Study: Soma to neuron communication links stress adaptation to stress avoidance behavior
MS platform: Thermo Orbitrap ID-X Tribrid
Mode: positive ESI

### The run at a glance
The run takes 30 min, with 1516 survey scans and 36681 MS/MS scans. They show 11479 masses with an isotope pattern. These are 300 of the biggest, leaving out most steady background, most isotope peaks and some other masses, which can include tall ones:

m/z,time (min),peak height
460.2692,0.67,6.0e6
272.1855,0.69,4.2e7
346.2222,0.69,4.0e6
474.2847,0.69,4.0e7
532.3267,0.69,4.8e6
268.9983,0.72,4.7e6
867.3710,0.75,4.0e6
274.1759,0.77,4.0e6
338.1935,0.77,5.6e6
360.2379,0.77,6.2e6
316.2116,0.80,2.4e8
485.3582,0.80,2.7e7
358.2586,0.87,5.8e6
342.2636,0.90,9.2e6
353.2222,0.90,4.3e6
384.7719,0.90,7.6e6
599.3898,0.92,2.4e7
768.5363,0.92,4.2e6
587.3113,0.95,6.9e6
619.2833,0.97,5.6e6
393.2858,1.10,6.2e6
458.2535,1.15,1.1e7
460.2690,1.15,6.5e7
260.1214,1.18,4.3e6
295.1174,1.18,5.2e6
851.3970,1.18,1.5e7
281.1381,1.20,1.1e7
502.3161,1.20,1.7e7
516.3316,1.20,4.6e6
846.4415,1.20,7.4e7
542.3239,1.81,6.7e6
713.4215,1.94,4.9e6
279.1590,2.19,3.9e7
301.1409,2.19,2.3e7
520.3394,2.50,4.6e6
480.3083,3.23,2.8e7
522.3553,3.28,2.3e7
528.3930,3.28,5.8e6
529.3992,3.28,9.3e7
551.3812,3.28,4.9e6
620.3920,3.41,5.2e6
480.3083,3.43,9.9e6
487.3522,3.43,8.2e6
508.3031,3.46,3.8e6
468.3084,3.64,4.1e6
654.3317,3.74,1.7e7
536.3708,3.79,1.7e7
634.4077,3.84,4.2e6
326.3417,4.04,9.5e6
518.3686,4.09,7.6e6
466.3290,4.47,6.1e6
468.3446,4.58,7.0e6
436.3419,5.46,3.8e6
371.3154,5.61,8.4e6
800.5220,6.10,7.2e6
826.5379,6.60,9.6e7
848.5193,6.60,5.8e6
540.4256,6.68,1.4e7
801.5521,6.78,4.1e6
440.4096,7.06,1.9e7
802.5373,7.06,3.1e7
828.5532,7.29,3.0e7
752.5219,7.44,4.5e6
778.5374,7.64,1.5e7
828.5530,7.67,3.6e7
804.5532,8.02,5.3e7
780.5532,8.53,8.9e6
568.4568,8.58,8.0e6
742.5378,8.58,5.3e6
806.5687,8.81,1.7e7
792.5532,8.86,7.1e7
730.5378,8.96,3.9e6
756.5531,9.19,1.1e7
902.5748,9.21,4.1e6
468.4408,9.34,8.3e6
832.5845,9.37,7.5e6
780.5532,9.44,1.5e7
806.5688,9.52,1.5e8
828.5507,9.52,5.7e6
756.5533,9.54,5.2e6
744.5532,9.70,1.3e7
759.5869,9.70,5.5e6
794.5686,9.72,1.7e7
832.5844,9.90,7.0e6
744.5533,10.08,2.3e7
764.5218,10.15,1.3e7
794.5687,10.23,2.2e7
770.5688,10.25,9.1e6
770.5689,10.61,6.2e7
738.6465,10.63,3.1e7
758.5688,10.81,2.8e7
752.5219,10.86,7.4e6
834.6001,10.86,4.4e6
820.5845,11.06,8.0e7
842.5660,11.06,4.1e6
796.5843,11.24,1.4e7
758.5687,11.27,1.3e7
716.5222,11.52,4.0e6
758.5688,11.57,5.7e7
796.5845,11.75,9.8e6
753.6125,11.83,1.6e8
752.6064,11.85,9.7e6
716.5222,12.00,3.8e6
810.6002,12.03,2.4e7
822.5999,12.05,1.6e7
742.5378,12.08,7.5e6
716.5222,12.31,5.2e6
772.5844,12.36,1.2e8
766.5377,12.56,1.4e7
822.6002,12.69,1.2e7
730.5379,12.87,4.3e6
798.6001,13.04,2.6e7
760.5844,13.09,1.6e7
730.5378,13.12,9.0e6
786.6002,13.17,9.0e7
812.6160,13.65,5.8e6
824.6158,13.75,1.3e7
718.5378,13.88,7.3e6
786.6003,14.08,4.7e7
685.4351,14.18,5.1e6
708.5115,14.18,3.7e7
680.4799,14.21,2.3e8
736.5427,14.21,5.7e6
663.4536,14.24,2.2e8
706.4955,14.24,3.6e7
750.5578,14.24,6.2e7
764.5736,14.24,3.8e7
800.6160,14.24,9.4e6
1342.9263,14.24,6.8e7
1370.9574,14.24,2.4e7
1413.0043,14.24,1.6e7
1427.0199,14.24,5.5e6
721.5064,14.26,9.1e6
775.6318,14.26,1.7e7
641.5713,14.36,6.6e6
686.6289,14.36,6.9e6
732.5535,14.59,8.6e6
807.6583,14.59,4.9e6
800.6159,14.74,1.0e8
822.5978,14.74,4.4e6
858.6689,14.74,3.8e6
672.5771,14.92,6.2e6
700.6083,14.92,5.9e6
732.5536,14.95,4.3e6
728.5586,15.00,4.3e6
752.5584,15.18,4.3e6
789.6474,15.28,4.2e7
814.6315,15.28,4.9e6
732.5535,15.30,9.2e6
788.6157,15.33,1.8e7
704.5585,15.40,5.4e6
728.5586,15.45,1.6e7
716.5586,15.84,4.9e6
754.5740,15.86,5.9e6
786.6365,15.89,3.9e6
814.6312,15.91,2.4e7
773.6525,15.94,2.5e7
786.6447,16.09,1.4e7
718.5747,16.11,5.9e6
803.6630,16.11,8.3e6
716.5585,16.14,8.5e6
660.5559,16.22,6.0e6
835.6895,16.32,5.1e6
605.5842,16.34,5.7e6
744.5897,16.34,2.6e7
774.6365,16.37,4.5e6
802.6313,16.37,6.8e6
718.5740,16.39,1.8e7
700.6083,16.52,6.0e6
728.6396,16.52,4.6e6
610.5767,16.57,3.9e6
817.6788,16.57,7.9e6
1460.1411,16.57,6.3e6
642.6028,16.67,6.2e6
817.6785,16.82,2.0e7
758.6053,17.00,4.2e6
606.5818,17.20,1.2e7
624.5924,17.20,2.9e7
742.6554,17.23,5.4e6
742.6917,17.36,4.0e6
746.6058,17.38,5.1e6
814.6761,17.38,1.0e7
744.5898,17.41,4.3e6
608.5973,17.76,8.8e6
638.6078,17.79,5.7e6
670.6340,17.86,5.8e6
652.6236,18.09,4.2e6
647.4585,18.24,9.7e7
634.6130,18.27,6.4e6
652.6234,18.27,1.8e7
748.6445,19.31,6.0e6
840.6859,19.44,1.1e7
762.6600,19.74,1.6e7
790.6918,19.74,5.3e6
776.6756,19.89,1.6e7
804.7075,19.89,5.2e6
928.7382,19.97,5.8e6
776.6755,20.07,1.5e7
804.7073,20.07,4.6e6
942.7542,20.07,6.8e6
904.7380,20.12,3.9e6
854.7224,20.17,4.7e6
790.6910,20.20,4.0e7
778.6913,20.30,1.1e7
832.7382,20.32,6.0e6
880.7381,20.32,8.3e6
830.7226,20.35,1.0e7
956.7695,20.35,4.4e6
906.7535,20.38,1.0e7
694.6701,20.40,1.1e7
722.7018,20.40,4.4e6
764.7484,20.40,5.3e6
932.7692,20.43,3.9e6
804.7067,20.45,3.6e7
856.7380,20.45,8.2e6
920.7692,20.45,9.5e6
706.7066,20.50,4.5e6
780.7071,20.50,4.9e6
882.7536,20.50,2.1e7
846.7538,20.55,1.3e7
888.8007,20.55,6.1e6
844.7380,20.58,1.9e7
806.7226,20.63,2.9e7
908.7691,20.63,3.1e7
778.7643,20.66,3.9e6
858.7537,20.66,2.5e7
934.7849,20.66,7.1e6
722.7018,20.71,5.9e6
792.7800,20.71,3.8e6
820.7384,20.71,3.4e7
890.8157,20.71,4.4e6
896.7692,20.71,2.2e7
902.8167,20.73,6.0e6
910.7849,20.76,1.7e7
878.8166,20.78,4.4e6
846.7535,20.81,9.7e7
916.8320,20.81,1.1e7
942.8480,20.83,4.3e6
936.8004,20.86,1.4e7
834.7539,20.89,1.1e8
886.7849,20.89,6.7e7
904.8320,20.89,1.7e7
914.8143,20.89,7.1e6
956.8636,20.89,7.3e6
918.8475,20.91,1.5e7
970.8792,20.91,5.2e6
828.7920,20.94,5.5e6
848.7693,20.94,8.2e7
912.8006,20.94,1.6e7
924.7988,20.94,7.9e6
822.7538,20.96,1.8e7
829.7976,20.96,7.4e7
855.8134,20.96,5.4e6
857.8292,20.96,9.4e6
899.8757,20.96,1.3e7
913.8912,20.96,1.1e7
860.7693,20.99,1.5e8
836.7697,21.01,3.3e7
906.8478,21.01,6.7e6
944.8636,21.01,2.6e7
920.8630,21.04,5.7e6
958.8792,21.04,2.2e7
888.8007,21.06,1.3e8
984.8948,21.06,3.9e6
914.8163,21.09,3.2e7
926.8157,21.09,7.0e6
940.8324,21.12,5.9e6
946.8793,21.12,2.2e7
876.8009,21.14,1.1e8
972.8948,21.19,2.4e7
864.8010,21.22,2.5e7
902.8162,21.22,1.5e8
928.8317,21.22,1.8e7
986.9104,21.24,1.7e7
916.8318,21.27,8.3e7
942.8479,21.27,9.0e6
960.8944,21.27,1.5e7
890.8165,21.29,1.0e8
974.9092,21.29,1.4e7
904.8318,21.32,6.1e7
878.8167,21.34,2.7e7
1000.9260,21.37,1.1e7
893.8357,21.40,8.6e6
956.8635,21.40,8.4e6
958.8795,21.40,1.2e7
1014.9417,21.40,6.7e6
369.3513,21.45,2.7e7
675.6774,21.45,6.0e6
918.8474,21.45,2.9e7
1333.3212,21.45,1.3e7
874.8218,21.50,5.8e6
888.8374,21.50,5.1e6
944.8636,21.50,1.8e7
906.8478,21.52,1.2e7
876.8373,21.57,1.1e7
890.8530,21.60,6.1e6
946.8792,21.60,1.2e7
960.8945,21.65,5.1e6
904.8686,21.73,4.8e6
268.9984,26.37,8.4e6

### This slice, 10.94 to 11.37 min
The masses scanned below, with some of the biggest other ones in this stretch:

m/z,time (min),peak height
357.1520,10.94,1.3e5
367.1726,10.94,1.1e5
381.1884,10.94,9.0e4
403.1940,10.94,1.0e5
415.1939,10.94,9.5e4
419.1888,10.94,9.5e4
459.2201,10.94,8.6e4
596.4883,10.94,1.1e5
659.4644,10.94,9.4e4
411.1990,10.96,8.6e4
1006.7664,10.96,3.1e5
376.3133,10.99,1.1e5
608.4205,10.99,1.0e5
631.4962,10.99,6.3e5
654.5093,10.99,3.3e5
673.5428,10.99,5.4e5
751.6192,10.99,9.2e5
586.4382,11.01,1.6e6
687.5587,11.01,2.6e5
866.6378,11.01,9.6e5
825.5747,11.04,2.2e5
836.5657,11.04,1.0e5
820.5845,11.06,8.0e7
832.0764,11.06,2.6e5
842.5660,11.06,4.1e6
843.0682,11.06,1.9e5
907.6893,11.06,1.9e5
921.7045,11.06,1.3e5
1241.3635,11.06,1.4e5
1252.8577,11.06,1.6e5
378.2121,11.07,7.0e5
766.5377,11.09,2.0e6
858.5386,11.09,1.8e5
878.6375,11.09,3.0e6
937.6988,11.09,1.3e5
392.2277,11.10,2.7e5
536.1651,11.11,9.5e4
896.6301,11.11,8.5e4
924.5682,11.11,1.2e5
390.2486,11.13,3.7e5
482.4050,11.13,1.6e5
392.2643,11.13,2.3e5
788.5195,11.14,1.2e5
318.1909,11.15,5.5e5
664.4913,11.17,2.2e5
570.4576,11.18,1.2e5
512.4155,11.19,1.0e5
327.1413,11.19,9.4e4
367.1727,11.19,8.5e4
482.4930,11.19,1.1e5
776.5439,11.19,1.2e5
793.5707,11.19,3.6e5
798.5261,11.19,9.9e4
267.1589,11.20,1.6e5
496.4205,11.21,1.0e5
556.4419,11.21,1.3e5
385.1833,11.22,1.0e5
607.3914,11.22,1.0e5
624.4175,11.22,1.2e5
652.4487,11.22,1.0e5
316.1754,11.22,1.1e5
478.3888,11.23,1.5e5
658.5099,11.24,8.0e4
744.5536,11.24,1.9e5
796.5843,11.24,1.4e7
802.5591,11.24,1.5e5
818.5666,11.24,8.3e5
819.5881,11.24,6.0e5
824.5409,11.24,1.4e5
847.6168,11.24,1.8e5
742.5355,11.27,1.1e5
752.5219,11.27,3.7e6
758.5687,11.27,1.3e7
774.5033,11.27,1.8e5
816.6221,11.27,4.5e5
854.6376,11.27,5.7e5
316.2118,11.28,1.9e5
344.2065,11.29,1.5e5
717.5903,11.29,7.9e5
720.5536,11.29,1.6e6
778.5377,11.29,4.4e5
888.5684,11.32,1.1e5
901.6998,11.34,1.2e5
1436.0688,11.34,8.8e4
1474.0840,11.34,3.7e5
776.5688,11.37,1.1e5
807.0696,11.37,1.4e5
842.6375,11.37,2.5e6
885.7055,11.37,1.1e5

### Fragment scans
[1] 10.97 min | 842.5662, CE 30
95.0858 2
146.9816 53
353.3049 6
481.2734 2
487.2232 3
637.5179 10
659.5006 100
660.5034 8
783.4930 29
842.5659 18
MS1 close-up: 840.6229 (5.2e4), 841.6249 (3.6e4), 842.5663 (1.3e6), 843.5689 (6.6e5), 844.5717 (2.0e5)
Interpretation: Ion C47H82NNaO8P+, likely [M+Na]+ of C47H82NO8P; structure open. Estimated probability 0.97. Class: Glycerophospholipids.
Peak assignments: m/z 842.5659 C47H82NNaO8P+ (precursor) | m/z 783.4930 C44H73NaO8P+ (C3H9N lost) | m/z 637.5179 C42H69O4+ | m/z 353.3049 C22H41O3+ | m/z 146.9816 C2H5NaO4P+

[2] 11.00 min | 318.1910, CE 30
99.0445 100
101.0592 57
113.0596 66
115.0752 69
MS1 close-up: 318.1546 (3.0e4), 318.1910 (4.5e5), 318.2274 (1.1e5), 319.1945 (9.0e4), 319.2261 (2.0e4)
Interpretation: Best ion formula, uncertain: C15H28NO6+. Estimated probability 0.85.
Peak assignments: m/z 115.0752 C6H11O2+ | m/z 113.0596 C6H9O2+ | m/z 101.0592 C5H9O2+ | m/z 99.0445 C5H7O2+

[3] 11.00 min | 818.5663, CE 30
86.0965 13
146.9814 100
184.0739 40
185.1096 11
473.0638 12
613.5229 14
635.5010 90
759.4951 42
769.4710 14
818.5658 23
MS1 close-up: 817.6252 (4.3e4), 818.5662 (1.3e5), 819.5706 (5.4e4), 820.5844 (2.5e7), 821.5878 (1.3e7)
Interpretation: Best ion formula, uncertain: C45H82NNaO8P+. Estimated probability 0.61. Class: Glycerophospholipids.
Peak assignments: m/z 818.5658 C45H82NNaO8P+ (precursor) | m/z 146.9814 C2H5NaO4P+ | m/z 86.0965 C5H12N+

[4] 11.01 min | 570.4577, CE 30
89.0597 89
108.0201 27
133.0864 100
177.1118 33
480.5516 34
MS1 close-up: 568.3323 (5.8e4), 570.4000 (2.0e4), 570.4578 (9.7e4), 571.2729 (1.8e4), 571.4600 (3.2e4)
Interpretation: Ion C29H64NO9+, likely [M+NH4]+ of C29H60O9; structure open. Estimated probability 0.86. Class: Organooxygen compounds. This scan alone may not settle the call.
Ranked candidates for C29H60O9 [M+NH4]+: CCCCCCCCCCCCCOCCOCCOCCOCCOCCOCCOCCOCCO 0.29 | CC(C)CCCCCCCCCCOCCOCCOCCOCCOCCOCCOCCOCCO 0.04 | CCCCCCCCCCCCOCC(C)OCCOCCOCCOCCOCCOCCOCCO 0.03 | other 0.64
Peak assignments: m/z 177.1118 C8H17O4+ | m/z 133.0864 C6H13O3+ | m/z 108.0201 C6H4O2+• | m/z 89.0597 C4H9O2+

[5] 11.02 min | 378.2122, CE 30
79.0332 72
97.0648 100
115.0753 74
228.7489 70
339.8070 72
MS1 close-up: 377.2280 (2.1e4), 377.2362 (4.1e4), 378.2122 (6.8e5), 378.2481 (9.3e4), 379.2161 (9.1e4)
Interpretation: Best ion formula, uncertain: C17H32NO8+. This scan alone may not settle the call. Much of the strong signal is not assigned to this ion.

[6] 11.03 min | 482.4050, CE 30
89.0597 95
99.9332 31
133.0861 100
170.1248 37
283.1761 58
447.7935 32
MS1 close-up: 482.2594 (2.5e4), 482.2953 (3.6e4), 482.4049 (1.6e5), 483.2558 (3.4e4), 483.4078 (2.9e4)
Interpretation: Ion C25H56NO7+, likely [M+NH4]+ of C25H52O7; structure open. Estimated probability 0.88. Class: Organooxygen compounds.
Ranked candidates for C25H52O7 [M+NH4]+: CCCCCCCCCCCCCOCCOCCOCCOCCOCCOCCO 0.37 | CC(C)CCCCCCCCCCOCCOCCOCCOCCOCCOCCO 0.03 | other 0.60

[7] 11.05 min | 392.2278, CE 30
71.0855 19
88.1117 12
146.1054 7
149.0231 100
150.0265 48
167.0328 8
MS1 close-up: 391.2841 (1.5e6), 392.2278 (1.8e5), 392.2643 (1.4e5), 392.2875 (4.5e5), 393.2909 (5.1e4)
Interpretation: Tentatively CCC=CCC1C(CC(=O)O)CCC1OC1OC(CO)C(O)C(O)C1O or a related isomer (C18H30O8, [M+NH4]+). This spectrum alone may not be enough to confirm it. Estimated probability 0.51. The spectrum may be mixed.
Ranked candidates for C18H30O8 [M+NH4]+: CCC=CCC1C(CC(=O)O)CCC1OC1OC(CO)C(O)C(O)C1O 0.27 | CCC=CCC1CCC(OC2OC(CO)C(O)C(O)C2O)C1CC(=O)O 0.04 | other 0.69
Peak assignments: m/z 167.0328 C8H7O4+ | m/z 149.0231 C8H5O3+ | m/z 71.0855 C5H11+

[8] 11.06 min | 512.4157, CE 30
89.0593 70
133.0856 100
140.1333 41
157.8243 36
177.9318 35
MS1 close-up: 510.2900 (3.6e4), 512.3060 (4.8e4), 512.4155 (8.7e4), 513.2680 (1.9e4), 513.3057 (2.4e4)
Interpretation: Ion C26H58NO8+, likely [M+NH4]+ of C26H54O8; structure open. Estimated probability 0.72.
Ranked candidates for C26H54O8 [M+NH4]+: Dodecylheptaglycol, CCCCCCCCCCCCOCCOCCOCCOCCOCCOCCOCCO 0.29 | CCCCCCOCCOCCOCCOCCOCCOCCOCCOCCCCCC 0.09 | CCCCCCCOCCOCCOCCOCCOCCOCCOCCOCCCCC 0.06 | other 0.56
Peak assignments: m/z 133.0856 C6H13O3+ | m/z 89.0593 C4H9O2+

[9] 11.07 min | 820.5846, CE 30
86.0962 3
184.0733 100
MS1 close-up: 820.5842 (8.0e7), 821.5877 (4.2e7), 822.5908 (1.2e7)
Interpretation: Comes out with scan 1, and the two masses fit one molecule, C47H82NO8P, as [M+Na]+ there and [M+H]+ here. So this ion is probably C47H83NO8P+.
Peak assignments: m/z 184.0733 C5H15NO4P+

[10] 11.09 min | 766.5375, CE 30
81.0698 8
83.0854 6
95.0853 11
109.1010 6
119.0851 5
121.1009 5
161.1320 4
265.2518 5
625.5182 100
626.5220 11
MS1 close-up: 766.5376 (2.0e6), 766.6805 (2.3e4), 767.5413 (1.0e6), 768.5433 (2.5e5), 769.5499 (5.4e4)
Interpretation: phosphatidylethanolamine; PE 38:5; C43H76NO8P; [M+H]+.
Peak assignments: m/z 625.5182 C41H69O4+ (C2H8NO4P lost) | m/z 265.2518 C18H33O+ | m/z 161.1320 C12H17+ | m/z 121.1009 C9H13+ | m/z 119.0851 C9H11+ | m/z 109.1010 C8H13+ | m/z 95.0853 C7H11+ | m/z 83.0854 C6H11+ | m/z 81.0698 C6H9+

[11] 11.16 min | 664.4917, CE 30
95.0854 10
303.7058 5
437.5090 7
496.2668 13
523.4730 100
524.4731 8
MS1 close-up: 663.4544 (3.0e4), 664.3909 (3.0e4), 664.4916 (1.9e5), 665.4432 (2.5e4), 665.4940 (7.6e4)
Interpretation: Level 3: PE 30:0 | C35H70NO8P | [M+H]+.
Peak assignments: m/z 95.0854 C7H11+

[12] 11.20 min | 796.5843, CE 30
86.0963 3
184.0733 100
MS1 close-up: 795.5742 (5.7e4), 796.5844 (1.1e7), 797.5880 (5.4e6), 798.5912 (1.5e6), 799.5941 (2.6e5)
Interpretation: Best ion formula, uncertain: C45H83NO8P+.
Peak assignments: m/z 184.0733 C5H15NO4P+

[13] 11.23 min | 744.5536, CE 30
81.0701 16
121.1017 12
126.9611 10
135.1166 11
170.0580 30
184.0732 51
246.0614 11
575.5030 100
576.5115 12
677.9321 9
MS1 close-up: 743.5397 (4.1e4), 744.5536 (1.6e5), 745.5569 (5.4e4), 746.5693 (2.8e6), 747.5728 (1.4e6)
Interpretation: The ion is C41H79NO8P+. Estimated probability 0.99. Class: Glycerophospholipids.
Peak assignments: m/z 575.5030 C37H67O4+ (C4H12NO4P lost) | m/z 184.0732 C5H15NO4P+ | m/z 170.0580 C4H13NO4P+ | m/z 135.1166 C10H15+ | m/z 121.1017 C9H13+ | m/z 81.0701 C6H9+

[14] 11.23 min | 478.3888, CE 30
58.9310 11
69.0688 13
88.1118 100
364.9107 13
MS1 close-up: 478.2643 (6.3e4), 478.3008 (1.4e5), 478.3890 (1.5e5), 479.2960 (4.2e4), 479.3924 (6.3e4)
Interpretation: Best ion formula, uncertain: C29H52NO4+. Estimated probability 0.85. Class: Steroids and steroid derivatives. The spectrum may be mixed.
Peak assignments: m/z 88.1118 C5H14N+ | m/z 69.0688 C5H9+

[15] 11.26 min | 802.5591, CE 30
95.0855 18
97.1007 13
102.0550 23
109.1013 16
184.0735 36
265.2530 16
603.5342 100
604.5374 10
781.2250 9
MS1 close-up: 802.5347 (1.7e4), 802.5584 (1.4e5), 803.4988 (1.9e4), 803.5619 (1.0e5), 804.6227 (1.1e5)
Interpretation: Ion C43H81NO10P+, likely [M+H]+ of C43H80NO10P; structure open. Estimated probability 0.97. Class: Glycerophospholipids.
Ranked candidates for C43H80NO10P [M+H]+: CCCCCCCCC=CCCCCCCCC(=O)OCC(COP(=O)(O)OC(C)C(N)C(=O)O)OC(=O)CCCCCCCC=CCCCCCCCC 0.10 | CCCCCCCCC=CCCCCCCCC(=O)OCC(COP(=O)(O)OCC(N)C(=O)OC)OC(=O)CCCCCCCC=CCCCCCCCC 0.09 | CCCCCCCCC=CCCCCCCCC(=O)OCC(COP(=O)(O)OCCNCC(=O)O)OC(=O)CCCCCCCC=CCCCCCCCC (in silico) 0.08 | CCCCCCCCC=CCCCCCCCC(=O)OCC(COP(=O)(O)OCC(NC)C(=O)O)OC(=O)CCCCCCCC=CCCCCCCCC 0.05 | other 0.68
Peak assignments: m/z 603.5342 C39H71O4+ (C4H10NO6P lost) | m/z 265.2530 C18H33O+ | m/z 184.0735 C5H15NO4P+ | m/z 109.1013 C8H13+ | m/z 102.0550 C4H8NO2+ | m/z 97.1007 C7H13+ | m/z 95.0855 C7H11+

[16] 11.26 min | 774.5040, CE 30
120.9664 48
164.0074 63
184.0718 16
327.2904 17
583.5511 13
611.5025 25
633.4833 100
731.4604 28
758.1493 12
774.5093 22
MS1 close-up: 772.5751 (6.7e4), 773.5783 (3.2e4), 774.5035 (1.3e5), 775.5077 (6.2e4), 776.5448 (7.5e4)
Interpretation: The ion is C42H74NNaO8P+. Estimated probability 0.95. Class: Glycerophospholipids.
Peak assignments: m/z 774.5093 C42H74NNaO8P+ (precursor) | m/z 731.4604 C40H69NaO8P+ (C2H5N lost) | m/z 633.4833 C40H66NaO4+ (C2H8NO4P lost) | m/z 611.5025 C40H67O4+ (C2H7NNaO4P lost) | m/z 164.0074 C2H8NNaO4P+

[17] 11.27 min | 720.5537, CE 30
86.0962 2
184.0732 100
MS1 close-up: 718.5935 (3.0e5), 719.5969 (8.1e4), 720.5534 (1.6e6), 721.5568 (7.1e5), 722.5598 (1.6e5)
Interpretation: [M+H]+ of PC 31:0, C39H78NO8P. Estimated probability 0.99.
Peak assignments: m/z 184.0732 C5H15NO4P+

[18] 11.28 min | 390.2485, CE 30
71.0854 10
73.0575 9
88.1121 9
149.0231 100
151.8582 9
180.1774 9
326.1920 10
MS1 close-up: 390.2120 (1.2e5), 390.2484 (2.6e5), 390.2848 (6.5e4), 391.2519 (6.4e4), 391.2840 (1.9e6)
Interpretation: By mass alone: 88.1121 C5H14N+, 71.0854 C5H11+.

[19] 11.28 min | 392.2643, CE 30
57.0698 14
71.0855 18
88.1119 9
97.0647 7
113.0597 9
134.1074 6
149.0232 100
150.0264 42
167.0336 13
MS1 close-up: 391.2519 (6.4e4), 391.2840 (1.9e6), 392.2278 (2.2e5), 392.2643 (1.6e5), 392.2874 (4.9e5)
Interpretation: Best ion formula, uncertain: C19H38NO7+. This ion alone may not settle the call. Estimated probability 0.72. The spectrum may be mixed.
Peak assignments: m/z 167.0336 C8H7O4+ | m/z 149.0232 C8H5O3+ | m/z 113.0597 C6H9O2+ | m/z 97.0647 C6H9O+ | m/z 88.1119 C5H14N+ | m/z 71.0855 C5H11+ | m/z 57.0698 C4H9+

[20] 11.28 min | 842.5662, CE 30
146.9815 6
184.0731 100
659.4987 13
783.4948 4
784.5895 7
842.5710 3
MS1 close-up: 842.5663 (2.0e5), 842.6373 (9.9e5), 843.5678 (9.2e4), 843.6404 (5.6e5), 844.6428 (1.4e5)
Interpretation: Best ion formula, uncertain: C47H82NNaO8P+. Estimated probability 0.82. Class: Glycerophospholipids. The spectrum may be mixed.
Peak assignments: m/z 842.5710 C47H82NNaO8P+ (precursor) | m/z 146.9815 C2H5NaO4P+

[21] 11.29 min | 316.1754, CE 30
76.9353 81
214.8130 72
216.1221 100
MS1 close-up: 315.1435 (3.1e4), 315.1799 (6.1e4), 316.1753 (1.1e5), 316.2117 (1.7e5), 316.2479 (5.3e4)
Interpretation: Best ion formula, uncertain: C15H26NO6+. This ion alone may not settle the call. The spectrum may be mixed.

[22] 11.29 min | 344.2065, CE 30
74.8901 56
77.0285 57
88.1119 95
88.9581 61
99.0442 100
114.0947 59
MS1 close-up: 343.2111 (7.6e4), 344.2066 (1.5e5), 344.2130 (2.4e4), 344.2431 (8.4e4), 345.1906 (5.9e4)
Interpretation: Best ion formula, uncertain: C17H30NO6+. This scan alone may not settle the call. Much of the strong signal is not assigned to this ion. The spectrum may be mixed.

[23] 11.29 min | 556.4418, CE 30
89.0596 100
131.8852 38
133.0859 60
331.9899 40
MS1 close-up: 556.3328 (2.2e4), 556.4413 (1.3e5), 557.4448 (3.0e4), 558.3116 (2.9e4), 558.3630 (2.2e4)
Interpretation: Ion C28H62NO9+, likely [M+NH4]+ of C28H58O9; structure open. Estimated probability 0.73. Class: Organooxygen compounds.
Ranked candidates for C28H58O9 [M+NH4]+: Octaethylene glycol monododecyl ether, CCCCCCCCCCCCOCCOCCOCCOCCOCCOCCOCCOCCO 0.30 | CCCCCCOCCOCCOCCOCCOCCOCCOCCOCCOCCCCCC 0.06 | CCCCCCCOCCOCCOCCOCCOCCOCCOCCOCCOCCCCC 0.05 | other 0.59
Peak assignments: m/z 133.0859 C6H13O3+ | m/z 89.0596 C4H9O2+

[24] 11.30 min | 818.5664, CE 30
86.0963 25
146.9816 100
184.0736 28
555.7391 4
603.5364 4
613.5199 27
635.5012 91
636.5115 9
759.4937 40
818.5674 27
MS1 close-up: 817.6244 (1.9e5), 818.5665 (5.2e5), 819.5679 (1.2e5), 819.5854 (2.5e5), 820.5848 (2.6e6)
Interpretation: Best ion formula, uncertain: C45H82NNaO8P+. Estimated probability 0.61. Class: Glycerophospholipids.
Peak assignments: m/z 818.5674 C45H82NNaO8P+ (precursor) | m/z 759.4937 C42H73NaO8P+ (C3H9N lost) | m/z 146.9816 C2H5NaO4P+ | m/z 86.0963 C5H12N+

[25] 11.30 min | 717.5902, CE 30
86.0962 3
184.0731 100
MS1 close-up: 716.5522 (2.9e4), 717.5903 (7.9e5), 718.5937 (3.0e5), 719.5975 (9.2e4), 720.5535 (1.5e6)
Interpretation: [M+H]+ of SM 35:1;O2, C40H81N2O6P (rule-based lipid annotation).
Peak assignments: m/z 184.0731 C5H15NO4P+

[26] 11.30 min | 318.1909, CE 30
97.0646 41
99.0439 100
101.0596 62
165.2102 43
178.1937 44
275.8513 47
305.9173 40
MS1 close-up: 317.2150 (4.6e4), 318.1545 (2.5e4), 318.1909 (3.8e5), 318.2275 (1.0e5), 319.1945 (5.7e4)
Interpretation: Best ion formula, uncertain: C15H28NO6+. Estimated probability 0.59.
Ranked candidates for C15H24O6 [M+NH4]+: C=CC(=O)OCCOCC(C)(C)COCCOC(=O)C=C 0.10 | other 0.90
Peak assignments: m/z 101.0596 C5H9O2+ | m/z 99.0439 C5H7O2+ | m/z 97.0646 C6H9O+

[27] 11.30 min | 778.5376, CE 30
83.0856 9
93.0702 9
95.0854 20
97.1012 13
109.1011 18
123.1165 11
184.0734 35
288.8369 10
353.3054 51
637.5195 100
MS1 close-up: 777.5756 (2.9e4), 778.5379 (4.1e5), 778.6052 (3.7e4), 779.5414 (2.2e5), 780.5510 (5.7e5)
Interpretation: The ion is C44H77NO8P+. Estimated probability 1.00. Class: Glycerophospholipids.
Peak assignments: m/z 637.5195 C42H69O4+ (C2H8NO4P lost) | m/z 353.3054 C22H41O3+ | m/z 184.0734 C5H15NO4P+ | m/z 123.1165 C9H15+ | m/z 109.1011 C8H13+ | m/z 97.1012 C7H13+ | m/z 95.0854 C7H11+ | m/z 93.0702 C7H9+ | m/z 83.0856 C6H11+

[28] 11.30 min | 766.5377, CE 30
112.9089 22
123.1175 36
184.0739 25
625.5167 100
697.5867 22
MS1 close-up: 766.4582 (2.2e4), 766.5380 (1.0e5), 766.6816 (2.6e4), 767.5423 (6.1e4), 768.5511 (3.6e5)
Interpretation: The ion is C43H77NO8P+.

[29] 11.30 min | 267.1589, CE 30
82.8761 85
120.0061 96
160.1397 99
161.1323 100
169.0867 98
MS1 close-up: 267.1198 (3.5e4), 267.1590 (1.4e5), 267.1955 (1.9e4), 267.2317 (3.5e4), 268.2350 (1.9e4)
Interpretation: Best ion formula, uncertain: C15H23O4+. Much of the strong signal is not assigned to this ion.

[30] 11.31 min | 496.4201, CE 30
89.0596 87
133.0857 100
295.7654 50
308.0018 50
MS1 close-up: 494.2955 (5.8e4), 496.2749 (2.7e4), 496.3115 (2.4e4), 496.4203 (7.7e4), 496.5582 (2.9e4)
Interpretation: Ion C26H58NO7+, likely [M+NH4]+ of C26H54O7; structure open. Estimated probability 0.92. Class: Organooxygen compounds. This scan alone may not settle the call. The spectrum may be mixed.
Ranked candidates for C26H54O7 [M+NH4]+: 3,6,9,12,15,18-Hexaoxadotriacontan-1-ol, CCCCCCCCCCCCCCOCCOCCOCCOCCOCCOCCO 0.42 | other 0.58

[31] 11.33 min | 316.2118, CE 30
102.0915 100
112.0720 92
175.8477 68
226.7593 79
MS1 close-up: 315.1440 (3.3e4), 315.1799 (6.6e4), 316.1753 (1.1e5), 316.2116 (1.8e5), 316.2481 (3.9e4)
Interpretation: Best ion formula, uncertain: C16H30NO5+.

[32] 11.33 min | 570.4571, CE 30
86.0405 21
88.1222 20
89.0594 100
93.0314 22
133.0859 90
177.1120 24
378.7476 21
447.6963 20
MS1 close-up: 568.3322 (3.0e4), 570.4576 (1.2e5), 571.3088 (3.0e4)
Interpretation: Ion C29H64NO9+, likely [M+NH4]+ of C29H60O9; structure open. Estimated probability 0.90. Class: Organooxygen compounds.
Ranked candidates for C29H60O9 [M+NH4]+: CCCCCCCCCCCC(C)OCCOCCOCCOCCOCCOCCOCCOCCO 0.26 | CCCCCCCCCCCCCOCCOCCOCCOCCOCCOCCOCCOCCO 0.14 | CCCCCCCCCCC(CC)OCCOCCOCCOCCOCCOCCOCCOCCO (in silico) 0.04 | CCCCCCC(CCCCCC)OCCOCCOCCOCCOCCOCCOCCOCCO (in silico) 0.03 | other 0.53
Peak assignments: m/z 177.1120 C8H17O4+ | m/z 133.0859 C6H13O3+ | m/z 89.0594 C4H9O2+

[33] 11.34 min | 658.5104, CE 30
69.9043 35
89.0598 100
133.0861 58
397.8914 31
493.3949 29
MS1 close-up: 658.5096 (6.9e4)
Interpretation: Best ion formula, uncertain: C33H72NO11+. This scan alone may not settle the call. Estimated probability 0.70.
Ranked candidates for C33H68O11 [M+NH4]+: C13-Alcohol-10-ethoxylate, CCCCCCCCCCCCCOCCOCCOCCOCCOCCOCCOCCOCCOCCOCCO 0.13 | other 0.87
Peak assignments: m/z 133.0861 C6H13O3+ | m/z 89.0598 C4H9O2+

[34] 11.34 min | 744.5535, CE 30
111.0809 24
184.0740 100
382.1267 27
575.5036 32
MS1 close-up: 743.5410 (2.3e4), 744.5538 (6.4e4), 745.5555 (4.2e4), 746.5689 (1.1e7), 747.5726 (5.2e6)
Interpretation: The ion is C41H79NO8P+.

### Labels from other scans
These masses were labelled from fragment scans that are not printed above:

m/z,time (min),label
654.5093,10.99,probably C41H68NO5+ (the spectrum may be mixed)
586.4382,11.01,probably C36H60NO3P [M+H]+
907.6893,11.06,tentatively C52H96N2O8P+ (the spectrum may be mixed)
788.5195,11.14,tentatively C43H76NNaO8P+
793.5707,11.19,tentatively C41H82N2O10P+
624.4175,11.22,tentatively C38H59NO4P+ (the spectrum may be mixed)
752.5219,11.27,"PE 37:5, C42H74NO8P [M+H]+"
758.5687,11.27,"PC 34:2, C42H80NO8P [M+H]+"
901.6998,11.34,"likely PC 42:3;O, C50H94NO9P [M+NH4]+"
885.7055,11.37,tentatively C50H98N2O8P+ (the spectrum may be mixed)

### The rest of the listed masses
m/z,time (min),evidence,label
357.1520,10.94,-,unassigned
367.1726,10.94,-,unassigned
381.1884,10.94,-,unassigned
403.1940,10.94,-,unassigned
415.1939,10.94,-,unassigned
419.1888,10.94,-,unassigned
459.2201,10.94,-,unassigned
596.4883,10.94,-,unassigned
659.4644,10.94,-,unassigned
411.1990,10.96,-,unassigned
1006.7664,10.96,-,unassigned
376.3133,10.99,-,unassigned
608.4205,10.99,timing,probably [M+Na]+ of the molecule that gives 586.4382 (C36H60NO3P)
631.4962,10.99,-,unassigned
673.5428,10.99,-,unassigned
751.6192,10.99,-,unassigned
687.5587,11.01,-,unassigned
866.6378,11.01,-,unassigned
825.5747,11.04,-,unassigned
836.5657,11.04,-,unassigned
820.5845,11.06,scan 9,probably C47H82NO8P [M+H]+
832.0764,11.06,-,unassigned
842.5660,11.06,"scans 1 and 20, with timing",probably [M+Na]+ of the molecule that gives 820.5845 (C47H82NO8P)
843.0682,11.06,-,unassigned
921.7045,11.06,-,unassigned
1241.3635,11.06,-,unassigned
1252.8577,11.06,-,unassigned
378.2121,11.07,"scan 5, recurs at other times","tentatively C17H32NO8+ (the spectrum may be mixed) (perhaps background, or a peak's tail)"
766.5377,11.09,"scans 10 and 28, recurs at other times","PE 38:5, C43H76NO8P [M+H]+ (perhaps background, or a peak's tail)"
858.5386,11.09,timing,probably [M+K]+ of the molecule that gives 820.5845 (C47H82NO8P)
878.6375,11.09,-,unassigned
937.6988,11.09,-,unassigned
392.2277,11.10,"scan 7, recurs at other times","tentatively CCC=CCC1C(CC(=O)O)CCC1OC1OC(CO)C(O)C(O)C1O or an isomer, C18H30O8 [M+NH4]+ (the spectrum may be mixed) (perhaps background, or a peak's tail)"
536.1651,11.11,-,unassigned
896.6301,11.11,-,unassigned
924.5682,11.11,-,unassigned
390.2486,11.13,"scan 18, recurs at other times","unassigned (perhaps background, or a peak's tail)"
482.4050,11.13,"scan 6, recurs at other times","probably C25H52O7 [M+NH4]+ (perhaps background, or a peak's tail)"
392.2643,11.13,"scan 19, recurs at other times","tentatively C19H38NO7+ (the spectrum may be mixed) (perhaps background, or a peak's tail)"
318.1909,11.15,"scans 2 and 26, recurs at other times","tentatively C15H28NO6+ (perhaps background, or a peak's tail)"
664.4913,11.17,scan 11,"PE 30:0, C35H70NO8P [M+H]+"
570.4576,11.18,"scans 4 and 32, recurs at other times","probably C29H60O9 [M+NH4]+ (perhaps background, or a peak's tail)"
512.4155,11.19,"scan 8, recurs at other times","probably C26H54O8 [M+NH4]+ (perhaps background, or a peak's tail)"
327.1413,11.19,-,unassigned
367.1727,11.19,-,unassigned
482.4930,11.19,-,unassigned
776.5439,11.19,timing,probably [M+H]+ of the molecule that gives 793.5707 (tentatively C41H78NO10P)
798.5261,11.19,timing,probably [M+Na]+ of the molecule that gives 793.5707 (tentatively C41H78NO10P)
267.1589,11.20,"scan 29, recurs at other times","tentatively C15H23O4+ (the spectrum may be mixed) (perhaps background, or a peak's tail)"
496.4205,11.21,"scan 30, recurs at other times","probably C26H54O7 [M+NH4]+ (the spectrum may be mixed) (perhaps background, or a peak's tail)"
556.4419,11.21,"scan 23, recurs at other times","probably C28H58O9 [M+NH4]+ (perhaps background, or a peak's tail)"
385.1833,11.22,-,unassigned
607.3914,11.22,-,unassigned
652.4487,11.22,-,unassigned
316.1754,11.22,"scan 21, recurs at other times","tentatively C15H26NO6+ (the spectrum may be mixed) (perhaps background, or a peak's tail)"
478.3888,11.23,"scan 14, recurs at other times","tentatively C29H52NO4+ (the spectrum may be mixed) (perhaps background, or a peak's tail)"
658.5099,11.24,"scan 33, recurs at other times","tentatively C33H72NO11+ (perhaps background, or a peak's tail)"
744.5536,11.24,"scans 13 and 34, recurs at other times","C41H79NO8P+ (perhaps background, or a peak's tail)"
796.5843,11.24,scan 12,tentatively C45H83NO8P+
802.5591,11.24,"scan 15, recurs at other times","probably C43H80NO10P [M+H]+ (perhaps background, or a peak's tail)"
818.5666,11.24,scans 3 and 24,tentatively C45H82NNaO8P+
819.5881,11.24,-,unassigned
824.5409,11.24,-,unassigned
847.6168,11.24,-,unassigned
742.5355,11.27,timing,probably [M+Na]+ of the molecule that gives 720.5536 (PC 31:0)
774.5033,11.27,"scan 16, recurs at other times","C42H74NNaO8P+ (perhaps background, or a peak's tail)"
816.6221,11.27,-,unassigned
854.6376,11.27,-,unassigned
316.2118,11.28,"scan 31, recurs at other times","tentatively C16H30NO5+ (perhaps background, or a peak's tail)"
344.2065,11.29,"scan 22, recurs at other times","tentatively C17H30NO6+ (the spectrum may be mixed) (perhaps background, or a peak's tail)"
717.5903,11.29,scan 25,"SM 35:1;O2, C40H81N2O6P [M+H]+"
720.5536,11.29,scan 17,"PC 31:0, C39H78NO8P [M+H]+"
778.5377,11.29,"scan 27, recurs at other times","C44H77NO8P+ (perhaps background, or a peak's tail)"
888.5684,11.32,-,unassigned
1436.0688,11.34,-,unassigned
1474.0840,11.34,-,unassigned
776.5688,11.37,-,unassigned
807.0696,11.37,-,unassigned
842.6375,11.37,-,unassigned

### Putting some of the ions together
- At 11.01 min, 2 masses probably come from one molecule, C36H60NO3P: 586.4382 [M+H]+ and 608.4205 [M+Na]+.
- At 11.06 min, 3 masses probably come from one molecule, C47H82NO8P: 820.5845 [M+H]+, 842.5660 [M+Na]+ and 858.5386 [M+K]+.
- At 11.19 min, 3 masses probably come from one molecule, C41H78NO10P: 793.5707 [M+NH4]+, 776.5439 [M+H]+ and 798.5261 [M+Na]+.
- At 11.29 min, 2 masses probably come from one molecule, PC 31:0 (C39H78NO8P): 720.5536 [M+H]+ and 742.5355 [M+Na]+.